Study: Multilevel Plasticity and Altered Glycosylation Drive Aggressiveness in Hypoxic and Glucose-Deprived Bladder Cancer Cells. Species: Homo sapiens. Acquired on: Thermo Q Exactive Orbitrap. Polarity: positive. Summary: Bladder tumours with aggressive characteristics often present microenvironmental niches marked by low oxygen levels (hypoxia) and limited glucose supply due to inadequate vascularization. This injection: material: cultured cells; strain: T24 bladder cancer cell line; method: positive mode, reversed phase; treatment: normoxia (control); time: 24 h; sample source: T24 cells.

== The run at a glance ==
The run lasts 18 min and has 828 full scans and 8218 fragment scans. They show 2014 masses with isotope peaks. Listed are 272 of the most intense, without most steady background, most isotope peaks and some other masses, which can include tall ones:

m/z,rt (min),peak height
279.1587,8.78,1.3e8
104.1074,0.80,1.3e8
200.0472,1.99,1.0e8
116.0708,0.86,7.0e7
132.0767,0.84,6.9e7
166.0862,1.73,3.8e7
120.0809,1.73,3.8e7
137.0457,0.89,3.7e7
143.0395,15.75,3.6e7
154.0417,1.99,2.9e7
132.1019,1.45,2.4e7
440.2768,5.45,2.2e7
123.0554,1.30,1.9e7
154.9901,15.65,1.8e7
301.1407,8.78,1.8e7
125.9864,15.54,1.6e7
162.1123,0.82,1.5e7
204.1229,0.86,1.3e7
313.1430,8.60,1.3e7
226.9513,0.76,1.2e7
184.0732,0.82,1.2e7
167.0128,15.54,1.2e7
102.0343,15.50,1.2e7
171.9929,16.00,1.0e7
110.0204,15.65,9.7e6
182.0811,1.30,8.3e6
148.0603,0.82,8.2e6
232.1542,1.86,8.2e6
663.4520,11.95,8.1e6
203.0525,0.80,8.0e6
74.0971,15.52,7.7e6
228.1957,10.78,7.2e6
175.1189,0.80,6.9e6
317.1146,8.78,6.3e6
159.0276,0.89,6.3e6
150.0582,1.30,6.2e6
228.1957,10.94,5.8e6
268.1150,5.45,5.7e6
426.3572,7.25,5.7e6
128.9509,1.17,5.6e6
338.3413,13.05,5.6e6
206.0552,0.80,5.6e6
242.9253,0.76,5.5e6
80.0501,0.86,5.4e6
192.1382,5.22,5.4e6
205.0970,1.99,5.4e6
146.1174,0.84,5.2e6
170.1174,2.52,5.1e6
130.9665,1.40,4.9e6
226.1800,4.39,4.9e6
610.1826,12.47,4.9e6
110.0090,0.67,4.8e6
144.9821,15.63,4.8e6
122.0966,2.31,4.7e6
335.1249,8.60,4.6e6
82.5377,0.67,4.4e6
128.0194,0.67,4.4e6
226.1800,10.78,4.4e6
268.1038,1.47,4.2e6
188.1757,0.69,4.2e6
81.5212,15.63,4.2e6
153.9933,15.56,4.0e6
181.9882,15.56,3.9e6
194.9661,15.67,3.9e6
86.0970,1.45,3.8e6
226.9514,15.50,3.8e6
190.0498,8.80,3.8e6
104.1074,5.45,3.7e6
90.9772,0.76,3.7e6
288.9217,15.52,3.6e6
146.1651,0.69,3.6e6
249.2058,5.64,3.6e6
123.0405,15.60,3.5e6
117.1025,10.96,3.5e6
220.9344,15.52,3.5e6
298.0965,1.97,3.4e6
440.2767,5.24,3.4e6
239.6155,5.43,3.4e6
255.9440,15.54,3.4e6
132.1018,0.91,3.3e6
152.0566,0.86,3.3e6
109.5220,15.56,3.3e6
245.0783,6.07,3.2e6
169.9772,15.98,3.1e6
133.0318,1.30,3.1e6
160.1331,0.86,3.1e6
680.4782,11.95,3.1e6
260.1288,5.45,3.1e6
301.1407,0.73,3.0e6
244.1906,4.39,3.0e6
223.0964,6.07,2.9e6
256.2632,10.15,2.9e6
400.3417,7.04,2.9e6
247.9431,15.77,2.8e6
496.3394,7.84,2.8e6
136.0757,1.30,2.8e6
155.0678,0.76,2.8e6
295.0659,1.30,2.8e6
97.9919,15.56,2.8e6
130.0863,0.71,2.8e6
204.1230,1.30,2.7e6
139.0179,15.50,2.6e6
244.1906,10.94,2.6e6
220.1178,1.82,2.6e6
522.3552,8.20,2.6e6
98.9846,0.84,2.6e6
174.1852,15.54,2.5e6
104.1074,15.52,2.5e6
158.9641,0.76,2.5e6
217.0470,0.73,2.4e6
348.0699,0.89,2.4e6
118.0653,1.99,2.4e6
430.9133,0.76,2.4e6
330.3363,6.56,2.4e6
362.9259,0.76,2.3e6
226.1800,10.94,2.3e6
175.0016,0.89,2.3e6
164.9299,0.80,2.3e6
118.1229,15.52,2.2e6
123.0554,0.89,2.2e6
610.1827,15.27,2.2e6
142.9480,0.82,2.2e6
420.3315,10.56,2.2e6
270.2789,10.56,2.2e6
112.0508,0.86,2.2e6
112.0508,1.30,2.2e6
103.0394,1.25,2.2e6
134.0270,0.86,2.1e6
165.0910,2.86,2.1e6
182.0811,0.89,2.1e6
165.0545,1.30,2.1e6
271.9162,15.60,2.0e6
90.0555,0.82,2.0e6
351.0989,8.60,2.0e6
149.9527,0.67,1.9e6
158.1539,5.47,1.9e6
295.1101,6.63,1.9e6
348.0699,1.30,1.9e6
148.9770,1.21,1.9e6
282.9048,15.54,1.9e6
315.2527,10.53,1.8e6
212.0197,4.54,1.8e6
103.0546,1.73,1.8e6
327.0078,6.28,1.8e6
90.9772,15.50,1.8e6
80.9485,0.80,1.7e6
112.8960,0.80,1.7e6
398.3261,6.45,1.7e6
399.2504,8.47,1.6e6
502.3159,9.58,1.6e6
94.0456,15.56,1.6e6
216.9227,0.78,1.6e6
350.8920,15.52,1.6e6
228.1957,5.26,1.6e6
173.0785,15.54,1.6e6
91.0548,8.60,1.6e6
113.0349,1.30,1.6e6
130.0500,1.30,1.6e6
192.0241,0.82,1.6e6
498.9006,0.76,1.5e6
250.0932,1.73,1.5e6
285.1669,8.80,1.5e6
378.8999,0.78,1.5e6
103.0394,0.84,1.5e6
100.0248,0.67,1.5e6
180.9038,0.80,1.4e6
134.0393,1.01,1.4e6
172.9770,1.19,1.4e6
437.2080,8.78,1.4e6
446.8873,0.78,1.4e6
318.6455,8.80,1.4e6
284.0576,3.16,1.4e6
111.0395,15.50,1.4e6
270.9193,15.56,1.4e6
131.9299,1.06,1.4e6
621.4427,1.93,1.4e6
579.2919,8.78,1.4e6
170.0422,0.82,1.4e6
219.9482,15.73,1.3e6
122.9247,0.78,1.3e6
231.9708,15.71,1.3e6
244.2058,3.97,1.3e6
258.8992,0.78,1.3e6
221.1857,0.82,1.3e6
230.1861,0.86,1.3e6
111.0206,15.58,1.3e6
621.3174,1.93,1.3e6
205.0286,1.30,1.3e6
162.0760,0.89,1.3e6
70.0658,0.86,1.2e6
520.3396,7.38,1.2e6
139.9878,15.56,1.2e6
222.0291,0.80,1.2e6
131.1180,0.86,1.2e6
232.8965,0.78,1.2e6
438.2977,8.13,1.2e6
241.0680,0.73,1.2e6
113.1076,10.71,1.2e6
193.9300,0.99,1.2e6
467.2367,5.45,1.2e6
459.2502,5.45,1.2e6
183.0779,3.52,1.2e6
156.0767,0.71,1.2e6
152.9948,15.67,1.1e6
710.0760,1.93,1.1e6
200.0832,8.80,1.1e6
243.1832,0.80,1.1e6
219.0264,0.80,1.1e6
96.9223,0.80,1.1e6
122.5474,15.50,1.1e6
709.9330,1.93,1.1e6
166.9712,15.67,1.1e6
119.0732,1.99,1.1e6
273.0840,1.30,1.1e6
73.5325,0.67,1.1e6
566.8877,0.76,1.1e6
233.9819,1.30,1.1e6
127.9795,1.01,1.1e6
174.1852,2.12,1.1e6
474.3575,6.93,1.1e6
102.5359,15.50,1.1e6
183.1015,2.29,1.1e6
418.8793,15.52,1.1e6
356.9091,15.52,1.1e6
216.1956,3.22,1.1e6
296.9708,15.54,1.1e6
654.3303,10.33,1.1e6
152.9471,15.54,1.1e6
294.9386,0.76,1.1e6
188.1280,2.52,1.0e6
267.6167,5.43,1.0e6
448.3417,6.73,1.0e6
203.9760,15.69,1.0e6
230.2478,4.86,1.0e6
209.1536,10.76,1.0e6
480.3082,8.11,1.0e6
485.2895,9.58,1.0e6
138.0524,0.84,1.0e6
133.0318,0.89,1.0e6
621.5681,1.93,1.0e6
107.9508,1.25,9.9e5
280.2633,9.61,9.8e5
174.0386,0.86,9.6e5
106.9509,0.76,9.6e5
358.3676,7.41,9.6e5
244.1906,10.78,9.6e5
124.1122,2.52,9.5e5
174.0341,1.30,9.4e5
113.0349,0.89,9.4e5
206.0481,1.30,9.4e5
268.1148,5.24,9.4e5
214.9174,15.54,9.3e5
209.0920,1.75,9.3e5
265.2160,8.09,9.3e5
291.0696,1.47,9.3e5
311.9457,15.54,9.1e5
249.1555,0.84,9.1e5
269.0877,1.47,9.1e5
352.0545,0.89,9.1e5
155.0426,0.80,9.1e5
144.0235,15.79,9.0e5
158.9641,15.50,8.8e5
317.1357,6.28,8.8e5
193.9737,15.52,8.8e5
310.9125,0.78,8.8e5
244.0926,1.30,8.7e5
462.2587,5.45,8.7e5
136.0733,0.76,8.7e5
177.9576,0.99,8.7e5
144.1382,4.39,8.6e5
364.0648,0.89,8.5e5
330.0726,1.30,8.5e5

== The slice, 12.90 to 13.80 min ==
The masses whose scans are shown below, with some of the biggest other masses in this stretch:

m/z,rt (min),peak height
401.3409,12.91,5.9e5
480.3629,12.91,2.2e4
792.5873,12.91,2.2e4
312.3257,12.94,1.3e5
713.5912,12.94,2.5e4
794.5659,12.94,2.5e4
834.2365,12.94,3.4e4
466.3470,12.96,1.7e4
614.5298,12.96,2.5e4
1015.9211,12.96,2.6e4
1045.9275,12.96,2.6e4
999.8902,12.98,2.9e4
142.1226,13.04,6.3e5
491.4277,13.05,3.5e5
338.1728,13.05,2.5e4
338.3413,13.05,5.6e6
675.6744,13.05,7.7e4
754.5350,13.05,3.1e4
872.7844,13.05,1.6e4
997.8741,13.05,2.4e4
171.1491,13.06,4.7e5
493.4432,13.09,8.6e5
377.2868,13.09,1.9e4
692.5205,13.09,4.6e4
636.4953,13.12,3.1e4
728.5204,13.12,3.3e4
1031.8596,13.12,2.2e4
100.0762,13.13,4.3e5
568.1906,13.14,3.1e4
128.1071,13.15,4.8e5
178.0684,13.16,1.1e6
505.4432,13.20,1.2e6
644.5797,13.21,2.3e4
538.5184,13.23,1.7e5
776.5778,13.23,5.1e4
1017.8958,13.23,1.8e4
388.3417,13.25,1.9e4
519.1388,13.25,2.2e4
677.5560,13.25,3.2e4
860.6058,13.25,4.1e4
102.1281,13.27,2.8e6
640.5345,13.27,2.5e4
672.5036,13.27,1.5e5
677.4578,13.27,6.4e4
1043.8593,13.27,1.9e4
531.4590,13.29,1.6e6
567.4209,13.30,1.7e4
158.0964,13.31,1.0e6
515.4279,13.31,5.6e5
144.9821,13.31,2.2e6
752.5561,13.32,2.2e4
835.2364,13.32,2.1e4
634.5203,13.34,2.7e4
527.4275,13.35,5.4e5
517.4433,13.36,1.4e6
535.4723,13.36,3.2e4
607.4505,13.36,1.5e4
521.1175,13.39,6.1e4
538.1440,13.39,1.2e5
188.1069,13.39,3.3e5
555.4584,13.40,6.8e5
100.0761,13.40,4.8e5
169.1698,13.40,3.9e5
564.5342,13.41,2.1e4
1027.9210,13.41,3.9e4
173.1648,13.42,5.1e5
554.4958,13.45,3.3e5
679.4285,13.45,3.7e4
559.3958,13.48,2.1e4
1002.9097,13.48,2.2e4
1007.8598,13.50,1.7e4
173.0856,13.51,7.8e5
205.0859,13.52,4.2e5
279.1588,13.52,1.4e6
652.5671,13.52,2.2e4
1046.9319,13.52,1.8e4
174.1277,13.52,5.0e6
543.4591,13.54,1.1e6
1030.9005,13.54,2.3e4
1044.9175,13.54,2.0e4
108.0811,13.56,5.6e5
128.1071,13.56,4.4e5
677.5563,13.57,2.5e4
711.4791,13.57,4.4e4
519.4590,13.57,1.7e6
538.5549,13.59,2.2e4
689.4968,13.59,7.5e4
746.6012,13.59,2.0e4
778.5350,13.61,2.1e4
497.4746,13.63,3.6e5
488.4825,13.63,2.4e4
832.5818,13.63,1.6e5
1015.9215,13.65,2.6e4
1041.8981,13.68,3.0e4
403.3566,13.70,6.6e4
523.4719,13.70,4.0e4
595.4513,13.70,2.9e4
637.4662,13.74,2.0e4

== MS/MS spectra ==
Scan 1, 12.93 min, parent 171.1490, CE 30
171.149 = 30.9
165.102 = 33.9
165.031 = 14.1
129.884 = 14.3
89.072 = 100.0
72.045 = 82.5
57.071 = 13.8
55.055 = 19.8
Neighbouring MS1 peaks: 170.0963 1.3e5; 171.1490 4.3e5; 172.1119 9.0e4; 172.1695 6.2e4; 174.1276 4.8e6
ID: C9H19N2O+; most likely C9H18N2O as [M+H]+. No structure assigned.
Fragment ions:
- 55.055: C4H7+
- 57.071: C4H9+
- 72.045: C3H6NO+ (loss of C6H13N)
- 89.072: C3H9N2O+ (loss of C6H10)
- 171.149: C9H19N2O+ precursor
Structure candidates for C9H18N2O [M+H]+, most likely first:
- 3-Cyclohexyl-1,1-dimethylurea, CN(C)C(=O)NC1CCCCC1: 28%
- N,N,4,4,6-pentamethyl-5,6-dihydro-1,3-oxazin-2-amine, CC1CC(C)(C)N=C(N(C)C)O1: 4%
- not listed: 68%

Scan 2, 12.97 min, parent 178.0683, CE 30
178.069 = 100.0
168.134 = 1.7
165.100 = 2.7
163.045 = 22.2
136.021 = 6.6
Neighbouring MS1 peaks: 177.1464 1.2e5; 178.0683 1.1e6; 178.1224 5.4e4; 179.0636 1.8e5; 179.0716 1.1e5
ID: The ion is C10H12NS+.
Fragment ions:
- 136.021: C7H6NS+ (loss of C3H6)
- 163.045: C9H9NS+•
- 178.069: C10H12NS+ precursor

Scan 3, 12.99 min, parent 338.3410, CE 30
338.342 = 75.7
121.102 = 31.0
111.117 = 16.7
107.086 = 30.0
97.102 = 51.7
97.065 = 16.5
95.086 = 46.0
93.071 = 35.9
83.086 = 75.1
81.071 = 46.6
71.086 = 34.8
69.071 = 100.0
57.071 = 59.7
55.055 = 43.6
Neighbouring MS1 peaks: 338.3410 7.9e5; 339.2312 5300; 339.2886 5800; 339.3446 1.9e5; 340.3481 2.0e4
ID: The ion is C22H44NO+. Likely class: Fatty Acyls.
Fragment ions:
- 55.055: C4H7+
- 57.071: C4H9+
- 69.071: C5H9+
- 71.086: C5H11+
- 81.071: C6H9+
- 83.086: C6H11+
- 93.071: C7H9+
- 95.086: C7H11+
- 97.065: C6H9O+
- 97.102: C7H13+
- 107.086: C8H11+
- 111.117: C8H15+
- 121.102: C9H13+
- 338.342: C22H44NO+ precursor

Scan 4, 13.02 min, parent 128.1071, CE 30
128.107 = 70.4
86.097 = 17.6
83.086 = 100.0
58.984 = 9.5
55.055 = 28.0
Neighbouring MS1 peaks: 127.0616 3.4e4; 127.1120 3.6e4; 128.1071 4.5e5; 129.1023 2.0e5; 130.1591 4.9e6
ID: The ion is C7H14NO+.
Fragment ions:
- 55.055: C4H7+ (loss of C3H7NO)
- 83.086: C6H11+ (loss of CH3NO)
- 86.097: C5H12N+ (loss of C2H2O)
- 128.107: C7H14NO+ precursor
Structure candidates for C7H13NO [M+H]+, most likely first:
- N-Cyclohexylformamide, O=CNC1CCCCC1: 47%
- Cyclohexanecarboxamide, NC(=O)C1CCCCC1: 9%
- not listed: 44%

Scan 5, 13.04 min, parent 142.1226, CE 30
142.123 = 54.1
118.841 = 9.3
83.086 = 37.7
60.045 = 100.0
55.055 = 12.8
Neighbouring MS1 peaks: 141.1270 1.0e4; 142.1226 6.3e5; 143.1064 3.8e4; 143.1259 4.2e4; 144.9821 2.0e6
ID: C8H16NO+; most likely C8H15NO as [M+H]+. No structure assigned.
Fragment ions:
- 55.055: C4H7+ (loss of C4H9NO)
- 60.045: C2H6NO+ (loss of C6H10)
- 83.086: C6H11+ (loss of C2H5NO)
- 142.123: C8H16NO+ precursor
Structure candidates for C8H15NO [M+H]+, most likely first:
- N-Cyclohexylacetamide, CC(=O)NC1CCCCC1: 47%
- not listed: 53%

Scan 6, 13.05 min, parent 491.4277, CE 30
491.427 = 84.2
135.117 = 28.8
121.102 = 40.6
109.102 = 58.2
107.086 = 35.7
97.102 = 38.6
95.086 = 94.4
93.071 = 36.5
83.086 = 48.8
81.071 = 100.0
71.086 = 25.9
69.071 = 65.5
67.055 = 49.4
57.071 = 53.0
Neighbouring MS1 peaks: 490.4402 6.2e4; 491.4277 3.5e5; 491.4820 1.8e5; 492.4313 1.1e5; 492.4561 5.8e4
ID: Small ions: 121.102 C9H13+, 109.102 C8H13+, 107.086 C8H11+, 97.102 C7H13+, 95.086 C7H11+, 93.071 C7H9+, 83.086 C6H11+, 81.071 C6H9+, 71.086 C5H11+, 69.071 C5H9+, 67.055 C5H7+. Formula: undetermined. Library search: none.

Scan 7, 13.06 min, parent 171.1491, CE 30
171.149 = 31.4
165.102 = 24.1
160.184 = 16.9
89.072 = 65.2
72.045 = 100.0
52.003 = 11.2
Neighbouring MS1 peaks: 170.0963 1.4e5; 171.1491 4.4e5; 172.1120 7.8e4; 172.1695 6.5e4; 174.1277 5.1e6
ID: C9H19N2O+; most likely C9H18N2O as [M+H]+. No structure assigned. Likely class: Organic carbonic acids and derivatives.
Fragment ions:
- 72.045: C3H6NO+ (loss of C6H13N)
- 89.072: C3H9N2O+ (loss of C6H10)
- 171.149: C9H19N2O+ precursor
Structure candidates for C9H18N2O [M+H]+, most likely first:
- 3-Cyclohexyl-1,1-dimethylurea, CN(C)C(=O)NC1CCCCC1: 38%
- 3-(2-cyclopropylpropyl)-1,1-dimethylurea, CC(CNC(=O)N(C)C)C1CC1: 4%
- not listed: 58%

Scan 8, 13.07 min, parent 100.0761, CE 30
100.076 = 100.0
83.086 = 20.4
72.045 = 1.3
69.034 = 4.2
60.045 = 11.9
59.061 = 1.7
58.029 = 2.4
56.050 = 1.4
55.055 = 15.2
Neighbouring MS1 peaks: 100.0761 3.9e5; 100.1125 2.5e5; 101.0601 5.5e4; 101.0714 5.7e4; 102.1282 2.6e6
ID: Best ion formula, uncertain: C5H10NO+.
Fragment ions:
- 55.055: C4H7+ (loss of CH3NO)
- 56.050: C3H6N+ (loss of C2H4O)
- 58.029: C2H4NO+ (loss of C3H6)
- 60.045: C2H6NO+ (loss of C3H4)
- 69.034: C4H5O+ (loss of CH5N)
- 72.045: C3H6NO+ (loss of C2H4)
- 100.076: C5H10NO+ precursor
Structure candidates for C5H9NO [M+H]+, most likely first:
- alpha-Valerolactam, CCCC1NC1=O: 10%
- not listed: 90%

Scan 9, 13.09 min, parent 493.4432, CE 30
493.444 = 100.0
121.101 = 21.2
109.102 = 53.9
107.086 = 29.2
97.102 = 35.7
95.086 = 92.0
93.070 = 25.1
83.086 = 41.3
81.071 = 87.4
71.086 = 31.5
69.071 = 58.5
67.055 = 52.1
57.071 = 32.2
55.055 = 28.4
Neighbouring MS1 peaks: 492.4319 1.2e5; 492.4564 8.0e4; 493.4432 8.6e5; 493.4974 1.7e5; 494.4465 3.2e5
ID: Small ions: 121.101 C9H13+, 109.102 C8H13+, 107.086 C8H11+, 97.102 C7H13+, 95.086 C7H11+, 93.070 C7H9+, 83.086 C6H11+, 81.071 C6H9+, 71.086 C5H11+, 69.071 C5H9+, 67.055 C5H7+, 57.071 C4H9+. Tentative formulas, best first: C32H61OS+ 0.45. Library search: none.

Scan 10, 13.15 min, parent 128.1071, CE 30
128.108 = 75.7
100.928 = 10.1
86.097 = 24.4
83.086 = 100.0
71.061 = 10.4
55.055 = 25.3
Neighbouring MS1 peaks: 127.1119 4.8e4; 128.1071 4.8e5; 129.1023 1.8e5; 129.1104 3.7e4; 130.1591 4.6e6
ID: The ion is C7H14NO+.
Fragment ions:
- 55.055: C4H7+ (loss of C3H7NO)
- 83.086: C6H11+ (loss of CH3NO)
- 86.097: C5H12N+ (loss of C2H2O)
- 128.108: C7H14NO+ precursor
Structure candidates, most likely first:
- N-Cyclohexylformamide, O=CNC1CCCCC1 as [M+H]+: 48%
- Cyclohexanecarboxamide, NC(=O)C1CCCCC1 as [M+H]+: 11%
- 2-Aminoheptanoic acid, CCCCCC(N)C(=O)O as [M+H-H2O]+: 5%
- not listed: 36%

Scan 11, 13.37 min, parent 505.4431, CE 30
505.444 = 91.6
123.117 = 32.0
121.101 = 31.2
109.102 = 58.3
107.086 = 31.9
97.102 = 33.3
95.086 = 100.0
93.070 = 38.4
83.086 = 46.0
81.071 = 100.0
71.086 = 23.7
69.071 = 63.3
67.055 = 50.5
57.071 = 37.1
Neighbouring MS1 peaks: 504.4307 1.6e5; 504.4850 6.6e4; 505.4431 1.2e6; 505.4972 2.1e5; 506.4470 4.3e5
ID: Small ions: 123.117 C9H15+, 121.101 C9H13+, 109.102 C8H13+, 107.086 C8H11+, 97.102 C7H13+, 95.086 C7H11+, 93.070 C7H9+, 83.086 C6H11+, 81.071 C6H9+, 71.086 C5H11+, 69.071 C5H9+, 67.055 C5H7+. Tentative formulas, best first: C33H61OS+ 0.47. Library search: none.

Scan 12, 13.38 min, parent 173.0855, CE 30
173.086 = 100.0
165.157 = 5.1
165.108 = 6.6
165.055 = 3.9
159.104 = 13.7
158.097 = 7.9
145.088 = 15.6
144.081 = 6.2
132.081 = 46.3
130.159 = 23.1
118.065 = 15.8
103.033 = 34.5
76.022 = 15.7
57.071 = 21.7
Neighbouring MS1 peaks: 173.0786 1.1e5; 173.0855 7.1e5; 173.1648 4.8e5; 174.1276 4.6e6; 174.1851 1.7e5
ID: Best ion formula, uncertain: C6H13N4S+.

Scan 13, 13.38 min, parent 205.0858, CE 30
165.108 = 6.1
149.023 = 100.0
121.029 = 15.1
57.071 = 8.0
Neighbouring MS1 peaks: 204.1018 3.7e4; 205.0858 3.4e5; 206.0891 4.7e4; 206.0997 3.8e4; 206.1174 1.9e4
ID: [M+H-H2O]+ of C12H14O4; probably Monobutyl phthalate, CCCCOC(=O)c1ccccc1C(=O)O or a near isomer. Likely class: Benzene and substituted derivatives.
Fragment ions:
- 57.071: C4H9+
- 121.029: C7H5O2+ (loss of C5H8O)
- 149.023: C8H5O3+ (loss of C4H8)
Structure candidates for C12H14O4 [M+H-H2O]+, most likely first:
- Monobutyl phthalate, CCCCOC(=O)c1ccccc1C(=O)O: 41%
- not listed: 59%

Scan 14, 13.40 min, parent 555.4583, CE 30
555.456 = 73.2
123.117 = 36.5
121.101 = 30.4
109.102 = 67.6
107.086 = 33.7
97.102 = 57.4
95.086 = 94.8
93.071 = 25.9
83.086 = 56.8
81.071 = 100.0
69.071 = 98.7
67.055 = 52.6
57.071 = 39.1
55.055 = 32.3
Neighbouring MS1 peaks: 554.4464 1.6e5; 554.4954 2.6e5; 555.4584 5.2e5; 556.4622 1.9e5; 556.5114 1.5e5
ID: Small ions: 123.117 C9H15+, 121.101 C9H13+, 109.102 C8H13+, 107.086 C8H11+, 97.102 C7H13+, 95.086 C7H11+, 93.071 C7H9+, 83.086 C6H11+, 81.071 C6H9+, 69.071 C5H9+, 67.055 C5H7+, 57.071 C4H9+. Formula: undetermined. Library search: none.

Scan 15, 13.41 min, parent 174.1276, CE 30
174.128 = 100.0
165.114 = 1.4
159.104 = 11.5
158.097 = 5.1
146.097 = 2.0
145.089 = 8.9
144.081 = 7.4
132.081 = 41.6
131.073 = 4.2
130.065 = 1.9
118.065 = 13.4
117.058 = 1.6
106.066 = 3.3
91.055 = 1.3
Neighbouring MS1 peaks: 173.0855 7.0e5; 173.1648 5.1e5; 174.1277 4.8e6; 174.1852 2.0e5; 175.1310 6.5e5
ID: [M+H]+ of C12H15N, probably 2,2,4-Trimethyl-1,2-dihydroquinoline, CC1=CC(C)(C)Nc2ccccc21. Likely class: Quinolines and derivatives.
Fragment ions:
- 106.066: C7H8N+ (loss of C5H8)
- 118.065: C8H8N+ (loss of C4H8)
- 130.065: C9H8N+ (loss of C3H8)
- 131.073: C9H9N+•
- 132.081: C9H10N+ (loss of C3H6)
- 144.081: C10H10N+ (loss of C2H6)
- 145.089: C10H11N+•
- 146.097: C10H12N+ (loss of C2H4)
- 158.097: C11H12N+ (loss of CH4)
- 159.104: C11H13N+•
- 174.128: C12H16N+ precursor
Structure candidates for C12H15N [M+H]+, most likely first:
- 2,2,4-Trimethyl-1,2-dihydroquinoline, CC1=CC(C)(C)Nc2ccccc21: 88%
- not listed: 12%

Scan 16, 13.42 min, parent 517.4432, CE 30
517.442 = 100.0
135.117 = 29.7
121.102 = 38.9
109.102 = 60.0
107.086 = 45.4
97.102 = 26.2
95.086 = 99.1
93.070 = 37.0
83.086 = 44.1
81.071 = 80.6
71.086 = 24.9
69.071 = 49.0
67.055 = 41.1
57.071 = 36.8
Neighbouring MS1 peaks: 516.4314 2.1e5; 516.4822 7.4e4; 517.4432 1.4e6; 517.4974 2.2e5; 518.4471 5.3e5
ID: Small ions: 135.117 C10H15+, 121.102 C9H13+, 109.102 C8H13+, 107.086 C8H11+, 97.102 C7H13+, 95.086 C7H11+, 93.070 C7H9+, 83.086 C6H11+, 81.071 C6H9+, 71.086 C5H11+, 69.071 C5H9+, 67.055 C5H7+, 57.071 C4H9+. Tentative formulas, best first: C34H61OS+ 0.50. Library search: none.

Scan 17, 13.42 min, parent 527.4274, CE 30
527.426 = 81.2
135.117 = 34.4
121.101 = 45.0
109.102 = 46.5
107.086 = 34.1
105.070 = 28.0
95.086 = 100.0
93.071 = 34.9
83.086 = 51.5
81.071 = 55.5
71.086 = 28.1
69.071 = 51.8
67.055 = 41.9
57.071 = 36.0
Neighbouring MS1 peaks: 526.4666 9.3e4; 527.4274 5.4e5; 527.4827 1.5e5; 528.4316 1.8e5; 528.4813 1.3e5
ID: Small ions: 135.117 C10H15+, 121.101 C9H13+, 109.102 C8H13+, 107.086 C8H11+, 105.070 C8H9+, 95.086 C7H11+, 93.071 C7H9+, 83.086 C6H11+, 81.071 C6H9+, 71.086 C5H11+, 69.071 C5H9+, 67.055 C5H7+, 57.071 C4H9+. Formula: undetermined. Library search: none.

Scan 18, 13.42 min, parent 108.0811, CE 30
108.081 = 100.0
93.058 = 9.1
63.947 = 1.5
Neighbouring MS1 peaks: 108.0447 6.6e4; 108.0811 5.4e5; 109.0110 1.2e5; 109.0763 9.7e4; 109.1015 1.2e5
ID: C7H10N+; most likely C7H9N as [M+H]+. No structure assigned. A better scan would help confirm this.
Fragment ions:
- 93.058: C6H7N+•
- 108.081: C7H10N+ precursor
Structure candidates for C7H9N [M+H]+, most likely first:
- 3-ethylpyridine, CCc1cccnc1: 25%
- 4-Methylaniline, Cc1ccc(N)cc1: 7%
- 4-ethylpyridine, CCc1ccncc1: 4%
- N-Methylaniline, CNc1ccccc1: 3%
- not listed: 61%

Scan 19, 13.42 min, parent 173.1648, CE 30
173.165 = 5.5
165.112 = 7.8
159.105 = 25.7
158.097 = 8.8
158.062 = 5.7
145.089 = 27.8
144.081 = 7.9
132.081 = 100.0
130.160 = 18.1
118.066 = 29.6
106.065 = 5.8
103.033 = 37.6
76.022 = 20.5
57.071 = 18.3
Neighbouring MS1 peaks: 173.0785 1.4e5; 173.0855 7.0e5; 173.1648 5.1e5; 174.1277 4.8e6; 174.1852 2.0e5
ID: Best ion formula, uncertain: C9H21N2O+. This spectrum alone may not be enough to confirm it. Much of the strong signal is not assigned to this ion. The spectrum may be mixed.

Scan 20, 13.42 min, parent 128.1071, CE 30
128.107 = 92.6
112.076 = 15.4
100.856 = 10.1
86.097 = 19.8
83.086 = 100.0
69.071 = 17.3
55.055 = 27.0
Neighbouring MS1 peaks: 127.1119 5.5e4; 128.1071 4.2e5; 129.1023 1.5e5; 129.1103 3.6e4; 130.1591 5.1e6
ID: [M+H]+ of C7H13NO, probably N-Cyclohexylformamide, O=CNC1CCCCC1.
Fragment ions:
- 55.055: C4H7+ (loss of C3H7NO)
- 69.071: C5H9+ (loss of C2H5NO)
- 83.086: C6H11+ (loss of CH3NO)
- 86.097: C5H12N+ (loss of C2H2O)
- 112.076: C6H10NO+ (loss of CH4)
- 128.107: C7H14NO+ precursor
Structure candidates for C7H13NO [M+H]+, most likely first:
- N-Cyclohexylformamide, O=CNC1CCCCC1: 75%
- not listed: 25%

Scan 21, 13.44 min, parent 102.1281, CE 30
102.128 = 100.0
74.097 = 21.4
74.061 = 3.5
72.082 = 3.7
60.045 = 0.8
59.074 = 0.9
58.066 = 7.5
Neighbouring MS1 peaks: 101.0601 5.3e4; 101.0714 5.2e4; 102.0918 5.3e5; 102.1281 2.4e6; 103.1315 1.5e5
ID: [M+H]+ of C6H15N, probably Triethylamine, CCN(CC)CC. Likely class: Organonitrogen compounds.
Fragment ions:
- 58.066: C3H8N+ (loss of C3H8)
- 72.082: C4H10N+ (loss of C2H6)
- 74.097: C4H12N+ (loss of C2H4)
- 102.128: C6H16N+ precursor
Structure candidates for C6H15N [M+H]+, most likely first:
- Triethylamine, CCN(CC)CC: 76%
- not listed: 24%

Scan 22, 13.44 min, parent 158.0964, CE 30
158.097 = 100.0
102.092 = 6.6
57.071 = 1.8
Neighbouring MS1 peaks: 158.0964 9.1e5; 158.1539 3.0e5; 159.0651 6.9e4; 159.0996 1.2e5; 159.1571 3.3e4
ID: Best ion formula, uncertain: C11H12N+. A better scan would help confirm this.

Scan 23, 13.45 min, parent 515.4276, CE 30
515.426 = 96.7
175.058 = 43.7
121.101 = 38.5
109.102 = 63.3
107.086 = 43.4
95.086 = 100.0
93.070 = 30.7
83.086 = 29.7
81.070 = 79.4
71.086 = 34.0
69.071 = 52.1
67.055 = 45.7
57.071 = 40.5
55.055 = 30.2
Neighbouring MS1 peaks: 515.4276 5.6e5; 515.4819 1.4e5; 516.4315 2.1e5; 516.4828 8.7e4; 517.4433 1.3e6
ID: Small ions: 121.101 C9H13+, 109.102 C8H13+, 107.086 C8H11+, 95.086 C7H11+, 93.070 C7H9+, 83.086 C6H11+, 81.070 C6H9+, 71.086 C5H11+, 69.071 C5H9+, 67.055 C5H7+, 57.071 C4H9+, 55.055 C4H7+. Formula: undetermined. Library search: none.

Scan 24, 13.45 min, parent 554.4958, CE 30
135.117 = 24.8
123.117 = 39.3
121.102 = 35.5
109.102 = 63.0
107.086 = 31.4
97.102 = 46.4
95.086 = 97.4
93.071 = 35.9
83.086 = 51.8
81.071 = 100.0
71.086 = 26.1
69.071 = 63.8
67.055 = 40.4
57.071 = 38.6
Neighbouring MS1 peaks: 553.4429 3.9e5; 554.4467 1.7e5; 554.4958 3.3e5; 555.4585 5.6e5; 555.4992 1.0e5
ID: Tentative formulas, best first: C34H68NO2S+ 0.55. If C34H68NO2S+: peaks explained: 135.117 C10H15+, 123.117 C9H15+, 121.102 C9H13+, 109.102 C8H13+, 107.086 C8H11+, 97.102 C7H13+, 95.086 C7H11+, 93.071 C7H9+, 83.086 C6H11+, 81.071 C6H9+, 71.086 C5H11+, 69.071 C5H9+, 67.055 C5H7+, 57.071 C4H9+. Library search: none.

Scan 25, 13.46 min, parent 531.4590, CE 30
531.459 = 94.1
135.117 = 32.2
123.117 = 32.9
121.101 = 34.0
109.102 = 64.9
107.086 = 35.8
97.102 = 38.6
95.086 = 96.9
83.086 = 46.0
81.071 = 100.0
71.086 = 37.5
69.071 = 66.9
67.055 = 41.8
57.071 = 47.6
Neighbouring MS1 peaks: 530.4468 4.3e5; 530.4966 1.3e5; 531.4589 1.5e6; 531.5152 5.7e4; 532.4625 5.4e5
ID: Small ions: 135.117 C10H15+, 123.117 C9H15+, 121.101 C9H13+, 109.102 C8H13+, 107.086 C8H11+, 97.102 C7H13+, 95.086 C7H11+, 83.086 C6H11+, 81.071 C6H9+, 71.086 C5H11+, 69.071 C5H9+, 67.055 C5H7+. Formula: undetermined. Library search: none.

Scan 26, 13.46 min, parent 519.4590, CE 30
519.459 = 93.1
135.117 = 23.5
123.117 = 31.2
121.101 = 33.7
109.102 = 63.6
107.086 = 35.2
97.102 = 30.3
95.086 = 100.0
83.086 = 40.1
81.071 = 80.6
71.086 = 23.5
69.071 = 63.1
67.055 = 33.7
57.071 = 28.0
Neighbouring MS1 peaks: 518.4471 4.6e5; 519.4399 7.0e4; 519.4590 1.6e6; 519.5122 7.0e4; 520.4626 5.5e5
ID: Small ions: 135.117 C10H15+, 123.117 C9H15+, 121.101 C9H13+, 109.102 C8H13+, 107.086 C8H11+, 97.102 C7H13+, 95.086 C7H11+, 83.086 C6H11+, 81.071 C6H9+, 71.086 C5H11+, 69.071 C5H9+, 67.055 C5H7+, 57.071 C4H9+. Tentative formulas, best first: C34H63OS+ 0.40. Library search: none.

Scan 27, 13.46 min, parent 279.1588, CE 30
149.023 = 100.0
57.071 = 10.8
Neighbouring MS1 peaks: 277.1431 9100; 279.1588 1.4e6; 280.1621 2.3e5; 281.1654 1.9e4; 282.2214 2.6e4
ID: Tentatively Dibutyl phthalate, CCCCOC(=O)c1ccccc1C(=O)OCCCC or a related isomer (C16H22O4, [M+H]+). Likely class: Benzene and substituted derivatives.
Fragment ions:
- 57.071: C4H9+
- 149.023: C8H5O3+

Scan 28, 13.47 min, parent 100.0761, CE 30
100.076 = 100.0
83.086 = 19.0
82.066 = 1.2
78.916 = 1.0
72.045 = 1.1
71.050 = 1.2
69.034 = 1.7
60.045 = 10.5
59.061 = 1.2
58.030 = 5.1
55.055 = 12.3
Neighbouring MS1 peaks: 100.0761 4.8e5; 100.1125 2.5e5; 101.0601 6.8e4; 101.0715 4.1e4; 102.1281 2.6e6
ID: Best ion formula, uncertain: C5H10NO+.
Fragment ions:
- 55.055: C4H7+ (loss of CH3NO)
- 58.030: C2H4NO+ (loss of C3H6)
- 60.045: C2H6NO+ (loss of C3H4)
- 69.034: C4H5O+ (loss of CH5N)
- 71.050: C4H7O+ (loss of CH3N)
- 72.045: C3H6NO+ (loss of C2H4)
- 82.066: C5H8N+ (loss of H2O)
- 100.076: C5H10NO+ precursor

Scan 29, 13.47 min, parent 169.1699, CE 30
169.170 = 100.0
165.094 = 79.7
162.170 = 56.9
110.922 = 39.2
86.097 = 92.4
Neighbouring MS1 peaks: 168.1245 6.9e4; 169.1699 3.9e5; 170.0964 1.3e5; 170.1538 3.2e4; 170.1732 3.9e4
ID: C10H21N2+; most likely C10H20N2 as [M+H]+. No structure assigned.

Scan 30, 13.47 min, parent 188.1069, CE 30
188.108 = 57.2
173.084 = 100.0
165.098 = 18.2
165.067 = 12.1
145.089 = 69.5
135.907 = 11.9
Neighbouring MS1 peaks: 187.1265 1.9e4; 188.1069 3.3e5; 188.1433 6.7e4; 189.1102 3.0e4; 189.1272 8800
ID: Best ion formula, uncertain: C12H14NO+.
Fragment ions:
- 145.089: C10H11N+•
- 173.084: C11H11NO+•
- 188.108: C12H14NO+ precursor
Structure candidates for C12H13NO [M+H]+, most likely first:
- 7-methoxy-1,4-dimethylisoquinoline, COc1ccc2c(C)cnc(C)c2c1: 5%
- 8-methoxy-1,3-dimethylisoquinoline, COc1cccc2cc(C)nc(C)c12: 4%
- 6-methoxy-4,8-dimethylquinoline, COc1cc(C)c2nccc(C)c2c1 (in silico): 3%
- not listed: 88%

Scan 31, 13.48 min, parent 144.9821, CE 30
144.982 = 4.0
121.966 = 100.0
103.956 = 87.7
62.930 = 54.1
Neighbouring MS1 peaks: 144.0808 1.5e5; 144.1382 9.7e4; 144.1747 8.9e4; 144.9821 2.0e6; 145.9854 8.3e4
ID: Likely inorganic or metal-containing ion.

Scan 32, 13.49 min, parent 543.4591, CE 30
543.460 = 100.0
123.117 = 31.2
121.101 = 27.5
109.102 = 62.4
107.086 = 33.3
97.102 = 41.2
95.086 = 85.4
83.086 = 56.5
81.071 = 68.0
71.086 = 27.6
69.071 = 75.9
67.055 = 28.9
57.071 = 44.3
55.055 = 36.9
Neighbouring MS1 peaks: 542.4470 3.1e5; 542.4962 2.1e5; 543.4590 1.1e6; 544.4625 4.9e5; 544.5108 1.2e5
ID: Small ions: 123.117 C9H15+, 121.101 C9H13+, 109.102 C8H13+, 107.086 C8H11+, 97.102 C7H13+, 95.086 C7H11+, 83.086 C6H11+, 81.071 C6H9+, 69.071 C5H9+. Formula: undetermined. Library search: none.

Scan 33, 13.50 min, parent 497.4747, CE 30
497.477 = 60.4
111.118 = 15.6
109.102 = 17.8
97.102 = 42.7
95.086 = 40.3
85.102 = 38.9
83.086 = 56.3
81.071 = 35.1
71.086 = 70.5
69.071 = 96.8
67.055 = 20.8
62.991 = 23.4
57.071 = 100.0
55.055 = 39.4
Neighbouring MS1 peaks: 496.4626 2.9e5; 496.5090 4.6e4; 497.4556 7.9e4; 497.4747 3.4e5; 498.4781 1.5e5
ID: Small ions: 111.118 C8H15+, 109.102 C8H13+, 97.102 C7H13+, 95.086 C7H11+, 85.102 C6H13+, 83.086 C6H11+, 81.071 C6H9+, 71.086 C5H11+, 69.071 C5H9+, 67.055 C5H7+, 57.071 C4H9+, 55.055 C4H7+. Tentative formulas, best first: C32H65OS+ 0.15. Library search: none.

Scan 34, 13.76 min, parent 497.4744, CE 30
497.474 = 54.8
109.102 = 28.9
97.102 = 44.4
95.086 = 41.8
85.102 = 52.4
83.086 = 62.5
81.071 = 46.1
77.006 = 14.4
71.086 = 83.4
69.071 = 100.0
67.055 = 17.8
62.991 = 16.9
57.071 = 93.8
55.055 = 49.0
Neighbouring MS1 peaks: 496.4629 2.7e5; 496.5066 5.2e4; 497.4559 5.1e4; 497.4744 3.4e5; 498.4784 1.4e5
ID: Small ions: 109.102 C8H13+, 97.102 C7H13+, 95.086 C7H11+, 85.102 C6H13+, 83.086 C6H11+, 81.071 C6H9+, 71.086 C5H11+, 69.071 C5H9+, 67.055 C5H7+. Formula: undetermined. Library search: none.

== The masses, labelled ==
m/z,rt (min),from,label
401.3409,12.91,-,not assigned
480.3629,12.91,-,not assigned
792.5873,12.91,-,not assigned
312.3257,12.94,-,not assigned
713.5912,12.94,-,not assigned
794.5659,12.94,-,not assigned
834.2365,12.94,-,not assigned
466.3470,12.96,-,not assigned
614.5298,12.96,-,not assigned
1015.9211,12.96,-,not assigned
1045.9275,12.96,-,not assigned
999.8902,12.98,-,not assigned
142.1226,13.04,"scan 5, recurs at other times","probably C8H15NO [M+H]+ (perhaps background, or a peak's tail)"
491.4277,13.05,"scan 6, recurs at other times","not assigned (perhaps background, or a peak's tail)"
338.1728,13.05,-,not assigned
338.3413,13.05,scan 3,C22H44NO+
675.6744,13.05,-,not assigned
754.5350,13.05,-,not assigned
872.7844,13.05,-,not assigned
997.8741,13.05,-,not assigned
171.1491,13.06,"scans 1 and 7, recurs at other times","probably C9H18N2O [M+H]+ (perhaps background, or a peak's tail)"
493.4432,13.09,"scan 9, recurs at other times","not assigned (perhaps background, or a peak's tail)"
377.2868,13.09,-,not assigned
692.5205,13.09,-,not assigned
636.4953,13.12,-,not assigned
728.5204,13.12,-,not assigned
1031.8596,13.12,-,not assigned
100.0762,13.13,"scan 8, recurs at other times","tentatively C5H10NO+ (perhaps background, or a peak's tail)"
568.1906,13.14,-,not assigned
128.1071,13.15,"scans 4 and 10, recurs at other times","C7H14NO+ (perhaps background, or a peak's tail)"
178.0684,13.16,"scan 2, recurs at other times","C10H12NS+ (perhaps background, or a peak's tail)"
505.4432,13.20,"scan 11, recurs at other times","not assigned (perhaps background, or a peak's tail)"
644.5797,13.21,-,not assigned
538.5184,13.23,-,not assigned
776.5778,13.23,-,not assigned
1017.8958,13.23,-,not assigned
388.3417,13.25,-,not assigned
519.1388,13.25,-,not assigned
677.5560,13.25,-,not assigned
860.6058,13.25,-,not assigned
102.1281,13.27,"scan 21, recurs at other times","likely Triethylamine, C6H15N [M+H]+, usually a lab contaminant (perhaps background, or a peak's tail)"
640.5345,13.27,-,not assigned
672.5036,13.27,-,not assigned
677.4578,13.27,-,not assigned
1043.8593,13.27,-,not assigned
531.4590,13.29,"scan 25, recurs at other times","not assigned (perhaps background, or a peak's tail)"
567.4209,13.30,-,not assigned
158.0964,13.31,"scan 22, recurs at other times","tentatively C11H12N+ (perhaps background, or a peak's tail)"
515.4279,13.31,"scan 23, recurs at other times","not assigned (perhaps background, or a peak's tail)"
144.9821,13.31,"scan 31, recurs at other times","probably an inorganic or metal-containing ion (perhaps background, or a peak's tail)"
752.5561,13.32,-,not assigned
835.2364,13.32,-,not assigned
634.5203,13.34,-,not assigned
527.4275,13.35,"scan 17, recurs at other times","not assigned (perhaps background, or a peak's tail)"
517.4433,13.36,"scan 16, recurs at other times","not assigned (perhaps background, or a peak's tail)"
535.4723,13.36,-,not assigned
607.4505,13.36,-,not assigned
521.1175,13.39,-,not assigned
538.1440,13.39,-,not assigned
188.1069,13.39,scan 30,tentatively C12H14NO+
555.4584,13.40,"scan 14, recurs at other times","not assigned (perhaps background, or a peak's tail)"
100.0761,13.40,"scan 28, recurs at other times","tentatively C5H10NO+ (perhaps background, or a peak's tail)"
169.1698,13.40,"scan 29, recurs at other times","probably C10H20N2 [M+H]+ (perhaps background, or a peak's tail)"
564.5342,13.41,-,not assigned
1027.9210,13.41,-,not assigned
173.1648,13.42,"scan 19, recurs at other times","tentatively C9H21N2O+ (the spectrum may be mixed) (perhaps background, or a peak's tail)"
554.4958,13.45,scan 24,not assigned
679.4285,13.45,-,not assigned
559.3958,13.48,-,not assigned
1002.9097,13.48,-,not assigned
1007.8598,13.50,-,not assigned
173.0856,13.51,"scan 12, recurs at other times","tentatively C6H13N4S+ (perhaps background, or a peak's tail)"
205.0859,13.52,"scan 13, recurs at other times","likely Monobutyl phthalate or an isomer, C12H14O4 [M+H-H2O]+, usually a lab contaminant (perhaps background, or a peak's tail)"
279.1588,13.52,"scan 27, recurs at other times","tentatively Dibutyl phthalate or an isomer, C16H22O4 [M+H]+, usually a lab contaminant (perhaps background, or a peak's tail)"
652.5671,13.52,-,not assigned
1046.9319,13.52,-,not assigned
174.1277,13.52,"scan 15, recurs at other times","likely 2,2,4-Trimethyl-1,2-dihydroquinoline, C12H15N [M+H]+, usually a lab contaminant (perhaps background, or a peak's tail)"
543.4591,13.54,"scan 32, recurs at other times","not assigned (perhaps background, or a peak's tail)"
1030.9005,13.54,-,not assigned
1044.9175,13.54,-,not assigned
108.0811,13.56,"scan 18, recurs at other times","probably C7H9N [M+H]+ (perhaps background, or a peak's tail)"
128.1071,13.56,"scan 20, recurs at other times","likely N-Cyclohexylformamide, C7H13NO [M+H]+ (perhaps background, or a peak's tail)"
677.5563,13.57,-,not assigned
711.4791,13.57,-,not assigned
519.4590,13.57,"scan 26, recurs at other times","not assigned (perhaps background, or a peak's tail)"
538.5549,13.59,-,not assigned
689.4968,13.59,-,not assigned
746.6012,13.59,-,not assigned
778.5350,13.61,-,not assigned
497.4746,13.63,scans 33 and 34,not assigned
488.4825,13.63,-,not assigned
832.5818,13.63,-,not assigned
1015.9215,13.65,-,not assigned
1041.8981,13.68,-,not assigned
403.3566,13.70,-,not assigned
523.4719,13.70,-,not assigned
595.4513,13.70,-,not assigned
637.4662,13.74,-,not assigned